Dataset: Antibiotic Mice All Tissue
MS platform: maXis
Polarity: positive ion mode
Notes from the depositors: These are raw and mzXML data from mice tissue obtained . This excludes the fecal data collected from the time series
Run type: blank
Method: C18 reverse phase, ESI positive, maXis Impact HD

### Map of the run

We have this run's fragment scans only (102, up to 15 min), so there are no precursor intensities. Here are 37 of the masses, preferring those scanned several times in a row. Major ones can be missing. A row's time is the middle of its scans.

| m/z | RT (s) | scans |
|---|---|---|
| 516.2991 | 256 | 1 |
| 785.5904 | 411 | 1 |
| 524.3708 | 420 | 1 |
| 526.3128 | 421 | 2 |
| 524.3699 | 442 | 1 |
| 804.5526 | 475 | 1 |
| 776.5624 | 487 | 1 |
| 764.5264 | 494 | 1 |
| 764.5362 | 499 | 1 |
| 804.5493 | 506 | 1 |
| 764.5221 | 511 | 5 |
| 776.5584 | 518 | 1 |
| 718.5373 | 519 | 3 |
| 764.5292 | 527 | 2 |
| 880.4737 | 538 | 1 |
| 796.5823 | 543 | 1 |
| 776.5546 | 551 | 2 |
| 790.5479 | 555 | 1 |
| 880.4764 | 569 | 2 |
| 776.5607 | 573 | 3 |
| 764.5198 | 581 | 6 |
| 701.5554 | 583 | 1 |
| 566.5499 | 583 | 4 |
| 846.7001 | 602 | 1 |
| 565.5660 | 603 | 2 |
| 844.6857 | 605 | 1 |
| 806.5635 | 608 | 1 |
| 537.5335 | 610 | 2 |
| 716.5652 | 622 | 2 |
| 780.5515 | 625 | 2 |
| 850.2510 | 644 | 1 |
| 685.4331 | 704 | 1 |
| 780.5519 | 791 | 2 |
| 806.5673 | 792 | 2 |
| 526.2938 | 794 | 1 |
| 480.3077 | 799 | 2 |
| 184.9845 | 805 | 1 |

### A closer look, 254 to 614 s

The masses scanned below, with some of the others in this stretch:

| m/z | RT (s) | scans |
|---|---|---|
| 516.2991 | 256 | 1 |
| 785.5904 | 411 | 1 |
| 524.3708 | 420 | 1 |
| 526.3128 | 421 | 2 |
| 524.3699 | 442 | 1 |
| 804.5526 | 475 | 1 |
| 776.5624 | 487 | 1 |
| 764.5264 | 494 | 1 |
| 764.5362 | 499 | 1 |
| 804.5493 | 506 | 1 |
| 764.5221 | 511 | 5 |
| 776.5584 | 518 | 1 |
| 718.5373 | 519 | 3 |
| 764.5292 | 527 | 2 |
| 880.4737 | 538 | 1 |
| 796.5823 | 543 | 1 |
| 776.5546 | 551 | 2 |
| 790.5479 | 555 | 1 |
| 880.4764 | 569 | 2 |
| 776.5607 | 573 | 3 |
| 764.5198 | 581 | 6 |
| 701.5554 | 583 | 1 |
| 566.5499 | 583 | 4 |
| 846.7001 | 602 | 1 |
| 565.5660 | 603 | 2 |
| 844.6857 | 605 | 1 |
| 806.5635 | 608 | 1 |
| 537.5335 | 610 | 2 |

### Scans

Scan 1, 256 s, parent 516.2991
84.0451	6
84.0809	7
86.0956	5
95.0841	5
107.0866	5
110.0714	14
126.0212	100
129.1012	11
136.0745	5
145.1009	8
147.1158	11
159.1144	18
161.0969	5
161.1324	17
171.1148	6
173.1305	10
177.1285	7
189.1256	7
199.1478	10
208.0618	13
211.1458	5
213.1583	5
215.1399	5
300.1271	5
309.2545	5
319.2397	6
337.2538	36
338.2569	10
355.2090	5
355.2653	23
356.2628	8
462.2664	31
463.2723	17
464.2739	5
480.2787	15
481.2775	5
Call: Ion C26H46NO7S+, likely [M+H]+ of C26H45NO7S; structure open. (p = 0.94). Likely class: Steroids and steroid derivatives.
Annotated peaks:
480.2787 C26H42NO5S+ (loss of 2 H2O)
463.2723 C23H43O7S+ (loss of C3H3N)
462.2664 C26H40NO4S+ (loss of 3 H2O)
356.2628 C20H38NO2S+
355.2653 C21H39O2S+
319.2397 C24H31+
300.1271 C14H22NO4S+
208.0618 C7H14NO4S+
199.1478 C15H19+
189.1256 C13H17O+
161.1324 C12H17+
161.0969 C11H13O+
147.1158 C11H15+
145.1009 C11H13+
136.0745 C8H10NO+
126.0212 C2H8NO3S+
95.0841 C7H11+
86.0956 C5H12N+
84.0809 C5H10N+
84.0451 C4H6NO+

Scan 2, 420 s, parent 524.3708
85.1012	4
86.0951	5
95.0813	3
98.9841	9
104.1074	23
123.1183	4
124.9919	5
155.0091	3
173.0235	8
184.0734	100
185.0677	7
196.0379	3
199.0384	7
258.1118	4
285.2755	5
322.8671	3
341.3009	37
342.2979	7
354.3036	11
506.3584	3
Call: lysophosphatidylcholine; LPC 18:0; C26H54NO7P; [M+H]+.
Annotated peaks:
342.2979 C20H40NO3+
104.1074 C5H14NO+
98.9841 H4O4P+
86.0951 C5H12N+

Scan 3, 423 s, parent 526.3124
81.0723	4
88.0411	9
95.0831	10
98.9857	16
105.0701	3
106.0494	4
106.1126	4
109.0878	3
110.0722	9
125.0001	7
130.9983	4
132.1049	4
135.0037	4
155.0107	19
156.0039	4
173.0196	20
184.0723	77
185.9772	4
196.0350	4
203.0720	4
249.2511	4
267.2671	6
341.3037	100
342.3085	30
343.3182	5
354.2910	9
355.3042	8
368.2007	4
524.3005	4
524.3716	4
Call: Tentatively the lipid LPS 18:0 (C24H48NO9P, [M+H]+). (p = 0.55).
Annotated peaks:
343.3182 C21H43O3+
341.3037 C21H41O3+
267.2671 C18H35O+
173.0196 C3H10O6P+
155.0107 C3H8O5P+
125.0001 C2H6O4P+

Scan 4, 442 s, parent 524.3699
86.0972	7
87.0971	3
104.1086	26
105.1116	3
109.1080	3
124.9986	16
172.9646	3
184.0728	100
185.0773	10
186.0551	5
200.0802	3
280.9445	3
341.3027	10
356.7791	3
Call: Ion formula C26H55NO7P+; adduct and structure open. (p = 1.00). Likely class: Glycerophospholipids.
Annotated peaks:
341.3027 C21H41O3+
124.9986 C2H6O4P+
86.0972 C5H12N+

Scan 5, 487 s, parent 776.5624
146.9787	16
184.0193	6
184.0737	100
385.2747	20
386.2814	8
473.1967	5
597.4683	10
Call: Tentative composition C45H79NO7P+. (p = 0.63). Likely class: Glycerophospholipids.
Annotated peaks:
385.2747 C25H37O3+

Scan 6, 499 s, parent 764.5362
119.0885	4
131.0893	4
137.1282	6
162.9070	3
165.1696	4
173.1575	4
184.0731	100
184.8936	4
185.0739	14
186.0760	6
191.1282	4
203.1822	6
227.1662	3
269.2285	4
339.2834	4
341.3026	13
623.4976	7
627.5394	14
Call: Tentatively the lipid PS 34:0 (C40H78NO10P, [M+H]+). (p = 0.61).
Annotated peaks:
623.4976 C34H72O7P+
341.3026 C21H41O3+

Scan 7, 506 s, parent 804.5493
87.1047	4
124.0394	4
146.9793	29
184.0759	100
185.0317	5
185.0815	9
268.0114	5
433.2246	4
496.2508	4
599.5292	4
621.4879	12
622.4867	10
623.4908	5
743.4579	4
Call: Lipid PC 38:7 (C46H78NO8P, [M+H]+); chains and positions are not fixed. (p = 0.91)

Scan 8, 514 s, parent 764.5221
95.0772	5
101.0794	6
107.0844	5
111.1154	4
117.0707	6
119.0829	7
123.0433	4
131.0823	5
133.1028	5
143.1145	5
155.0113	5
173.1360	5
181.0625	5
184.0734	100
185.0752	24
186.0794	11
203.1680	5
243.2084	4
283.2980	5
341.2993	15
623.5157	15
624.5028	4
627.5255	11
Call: Ion formula C43H75NO8P+; adduct and structure open. (p = 0.91). Likely class: Glycerophospholipids.
Annotated peaks:
623.5157 C38H72O4P+
283.2980 C19H39O+
243.2084 C18H27+
181.0625 C6H14O4P+
123.0433 C7H7O2+
117.0707 C9H9+
111.1154 C8H15+
107.0844 C8H11+

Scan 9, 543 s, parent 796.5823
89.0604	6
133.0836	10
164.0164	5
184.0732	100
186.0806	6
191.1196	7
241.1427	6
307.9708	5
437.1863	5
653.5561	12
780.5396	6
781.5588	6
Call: Tentative composition C45H83NO8P+. (p = 0.80). Likely class: Glycerophospholipids.
Annotated peaks:
241.1427 C13H21O4+

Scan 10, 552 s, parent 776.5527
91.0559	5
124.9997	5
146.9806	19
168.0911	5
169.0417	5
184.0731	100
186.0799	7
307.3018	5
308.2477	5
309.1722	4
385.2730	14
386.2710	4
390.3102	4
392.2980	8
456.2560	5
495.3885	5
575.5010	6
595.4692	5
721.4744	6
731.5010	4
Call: Tentative composition C45H79NO7P+. (p = 0.63). Likely class: Glycerophospholipids.
Annotated peaks:
731.5010 C43H72O7P+ (loss of C2H7N)
575.5010 C37H67O4+
390.3102 C21H45NO3P+
386.2710 C24H36NO3+
124.9997 C2H6O4P+

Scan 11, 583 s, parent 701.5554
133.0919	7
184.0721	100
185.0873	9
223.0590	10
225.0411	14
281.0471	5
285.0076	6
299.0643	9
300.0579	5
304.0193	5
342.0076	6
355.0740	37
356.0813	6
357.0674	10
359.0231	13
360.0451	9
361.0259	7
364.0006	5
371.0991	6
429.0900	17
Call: SM 34:2;O2, C39H77N2O6P, [M+H]+; sphingomyelin by its class-specific fragments.
Annotated peaks:
225.0411 C9H10N2O3P+

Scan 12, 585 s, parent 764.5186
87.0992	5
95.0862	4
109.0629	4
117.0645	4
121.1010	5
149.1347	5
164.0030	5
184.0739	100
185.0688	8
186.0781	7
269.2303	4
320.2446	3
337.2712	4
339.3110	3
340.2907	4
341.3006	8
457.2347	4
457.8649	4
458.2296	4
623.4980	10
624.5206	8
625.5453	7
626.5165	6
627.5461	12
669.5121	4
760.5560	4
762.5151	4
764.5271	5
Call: Tentative composition C43H75NO8P+. (p = 0.80). Likely class: Glycerophospholipids.
Annotated peaks:
764.5271 precursor
457.2347 C23H38O7P+
337.2712 C21H37O3+
121.1010 C9H13+

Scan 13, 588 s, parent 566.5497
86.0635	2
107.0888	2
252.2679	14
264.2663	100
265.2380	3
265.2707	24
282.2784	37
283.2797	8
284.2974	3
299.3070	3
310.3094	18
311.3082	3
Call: Lipid: Cer 18:1;O2/18:0 (C36H71NO3, [M+H]+).
Annotated peaks:
310.3094 C20H40NO+
282.2784 C18H36NO+
264.2663 C18H34N+
252.2679 C17H34N+

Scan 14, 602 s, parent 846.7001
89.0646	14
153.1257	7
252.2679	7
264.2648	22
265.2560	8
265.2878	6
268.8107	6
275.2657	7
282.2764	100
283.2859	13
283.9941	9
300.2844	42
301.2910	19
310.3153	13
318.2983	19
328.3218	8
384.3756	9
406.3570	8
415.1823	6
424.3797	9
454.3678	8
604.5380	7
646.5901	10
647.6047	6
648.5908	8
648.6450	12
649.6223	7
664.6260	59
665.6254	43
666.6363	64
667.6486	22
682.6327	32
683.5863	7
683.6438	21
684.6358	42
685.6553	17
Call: Ion C48H96NO10+, likely [M+H]+ of C48H95NO10; structure open. (p = 0.84). Likely class: Sphingolipids.
Annotated peaks:
684.6358 C46H84O3+•
682.6327 C42H84NO5+
666.6363 C42H84NO4+
665.6254 C46H81O2+
664.6260 C42H82NO4+
649.6223 C46H81O+
648.6450 C46H82N+
454.3678 C30H48NO2+
424.3797 C26H50NO3+
328.3218 C20H42NO2+
318.2983 C18H40NO3+
282.2764 C18H36NO+
265.2878 C19H37+
252.2679 C17H34N+

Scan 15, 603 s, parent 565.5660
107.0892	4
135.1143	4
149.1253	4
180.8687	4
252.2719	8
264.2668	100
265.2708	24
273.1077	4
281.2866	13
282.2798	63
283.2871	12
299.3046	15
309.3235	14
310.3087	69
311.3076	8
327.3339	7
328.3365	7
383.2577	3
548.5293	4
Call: [M+H]+ of C36H72N2O2; a weak lead is N-[2-(hexadecanoylamino)ethyl]octadecanamide, CCCCCCCCCCCCCCCCCC(=O)NCCNC(=O)CCCCCCCCCCCCCCC or something close to it. A better scan would help confirm this. (p = 0.57).
Annotated peaks:
327.3339 C20H43N2O+
310.3087 C20H40NO+
309.3235 C20H41N2+
299.3046 C18H39N2O+
282.2798 C18H36NO+
264.2668 C18H34N+

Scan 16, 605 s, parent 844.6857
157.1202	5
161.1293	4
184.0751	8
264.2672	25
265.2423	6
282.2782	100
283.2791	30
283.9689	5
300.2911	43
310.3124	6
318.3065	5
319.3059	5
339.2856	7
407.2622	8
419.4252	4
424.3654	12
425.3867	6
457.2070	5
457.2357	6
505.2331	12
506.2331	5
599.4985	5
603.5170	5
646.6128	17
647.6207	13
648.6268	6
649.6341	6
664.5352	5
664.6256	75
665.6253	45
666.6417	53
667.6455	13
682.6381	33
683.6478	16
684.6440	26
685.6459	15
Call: Ion C48H94NO10+, likely [M+H]+ of C48H93NO10; structure open. (p = 0.84).
Annotated peaks:
685.6459 C46H85O3+
684.6440 C42H86NO5+
682.6381 C42H84NO5+
666.6417 C42H84NO4+
665.6253 C46H81O2+
664.6256 C42H82NO4+
664.5352 C36H74NO9+
646.6128 C42H80NO3+
603.5170 C35H71O7+
419.4252 C29H55O+
407.2622 C20H39O8+
300.2911 C18H38NO2+
282.2782 C18H36NO+
264.2672 C18H34N+

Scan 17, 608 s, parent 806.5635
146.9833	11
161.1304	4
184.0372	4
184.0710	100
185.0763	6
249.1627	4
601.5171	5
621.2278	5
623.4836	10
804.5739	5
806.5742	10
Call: Ion formula C46H81NO8P+; adduct and structure open. A better scan would help confirm this.

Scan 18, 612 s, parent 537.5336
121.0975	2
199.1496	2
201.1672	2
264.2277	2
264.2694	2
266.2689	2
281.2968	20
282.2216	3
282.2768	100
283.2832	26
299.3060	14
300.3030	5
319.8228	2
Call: [M+H]+ of C34H68N2O2; a weak lead is N-[2-(hexadecanoylamino)ethyl]hexadecanamide, CCCCCCCCCCCCCCCC(=O)NCCNC(=O)CCCCCCCCCCCCCCC or something close to it. (p = 0.68). Likely class: Fatty Acyls.
Annotated peaks:
299.3060 C18H39N2O+
282.2768 C18H36NO+

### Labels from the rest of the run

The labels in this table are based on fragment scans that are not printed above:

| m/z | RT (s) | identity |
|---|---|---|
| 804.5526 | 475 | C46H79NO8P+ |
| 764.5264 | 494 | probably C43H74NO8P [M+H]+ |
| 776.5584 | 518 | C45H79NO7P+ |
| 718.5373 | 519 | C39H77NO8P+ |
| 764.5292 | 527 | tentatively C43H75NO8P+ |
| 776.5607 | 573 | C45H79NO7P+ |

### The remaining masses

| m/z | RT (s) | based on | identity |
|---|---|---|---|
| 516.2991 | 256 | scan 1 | probably C26H45NO7S [M+H]+ |
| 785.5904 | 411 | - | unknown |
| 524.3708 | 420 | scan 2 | LPC 18:0, C26H54NO7P [M+H]+ |
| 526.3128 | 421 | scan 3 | tentatively LPS 18:0, C24H48NO9P [M+H]+ |
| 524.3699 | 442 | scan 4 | C26H55NO7P+ |
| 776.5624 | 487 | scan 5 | tentatively C45H79NO7P+ |
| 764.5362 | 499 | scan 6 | tentatively PS 34:0, C40H78NO10P [M+H]+ |
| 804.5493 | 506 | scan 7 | PC 38:7, C46H78NO8P [M+H]+ |
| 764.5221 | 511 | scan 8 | C43H75NO8P+ |
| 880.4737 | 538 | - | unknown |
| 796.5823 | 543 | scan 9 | tentatively C45H83NO8P+ |
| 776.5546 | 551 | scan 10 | tentatively C45H79NO7P+ |
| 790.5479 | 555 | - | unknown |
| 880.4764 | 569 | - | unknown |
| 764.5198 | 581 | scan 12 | tentatively C43H75NO8P+ |
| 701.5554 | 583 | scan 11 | SM 34:2;O2, C39H77N2O6P [M+H]+ |
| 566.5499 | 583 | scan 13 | Cer 18:1;O2/18:0, C36H71NO3 [M+H]+ |
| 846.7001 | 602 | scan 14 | probably C48H95NO10 [M+H]+ |
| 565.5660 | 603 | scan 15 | tentatively N-[2-(hexadecanoylamino)ethyl]octadecanamide or an isomer, C36H72N2O2 [M+H]+, usually a lab contaminant |
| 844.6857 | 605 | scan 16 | probably C48H93NO10 [M+H]+ |
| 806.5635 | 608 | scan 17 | probably C46H81NO8P+ |
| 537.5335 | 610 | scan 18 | tentatively N-[2-(hexadecanoylamino)ethyl]hexadecanamide or an isomer, C34H68N2O2 [M+H]+, usually a lab contaminant |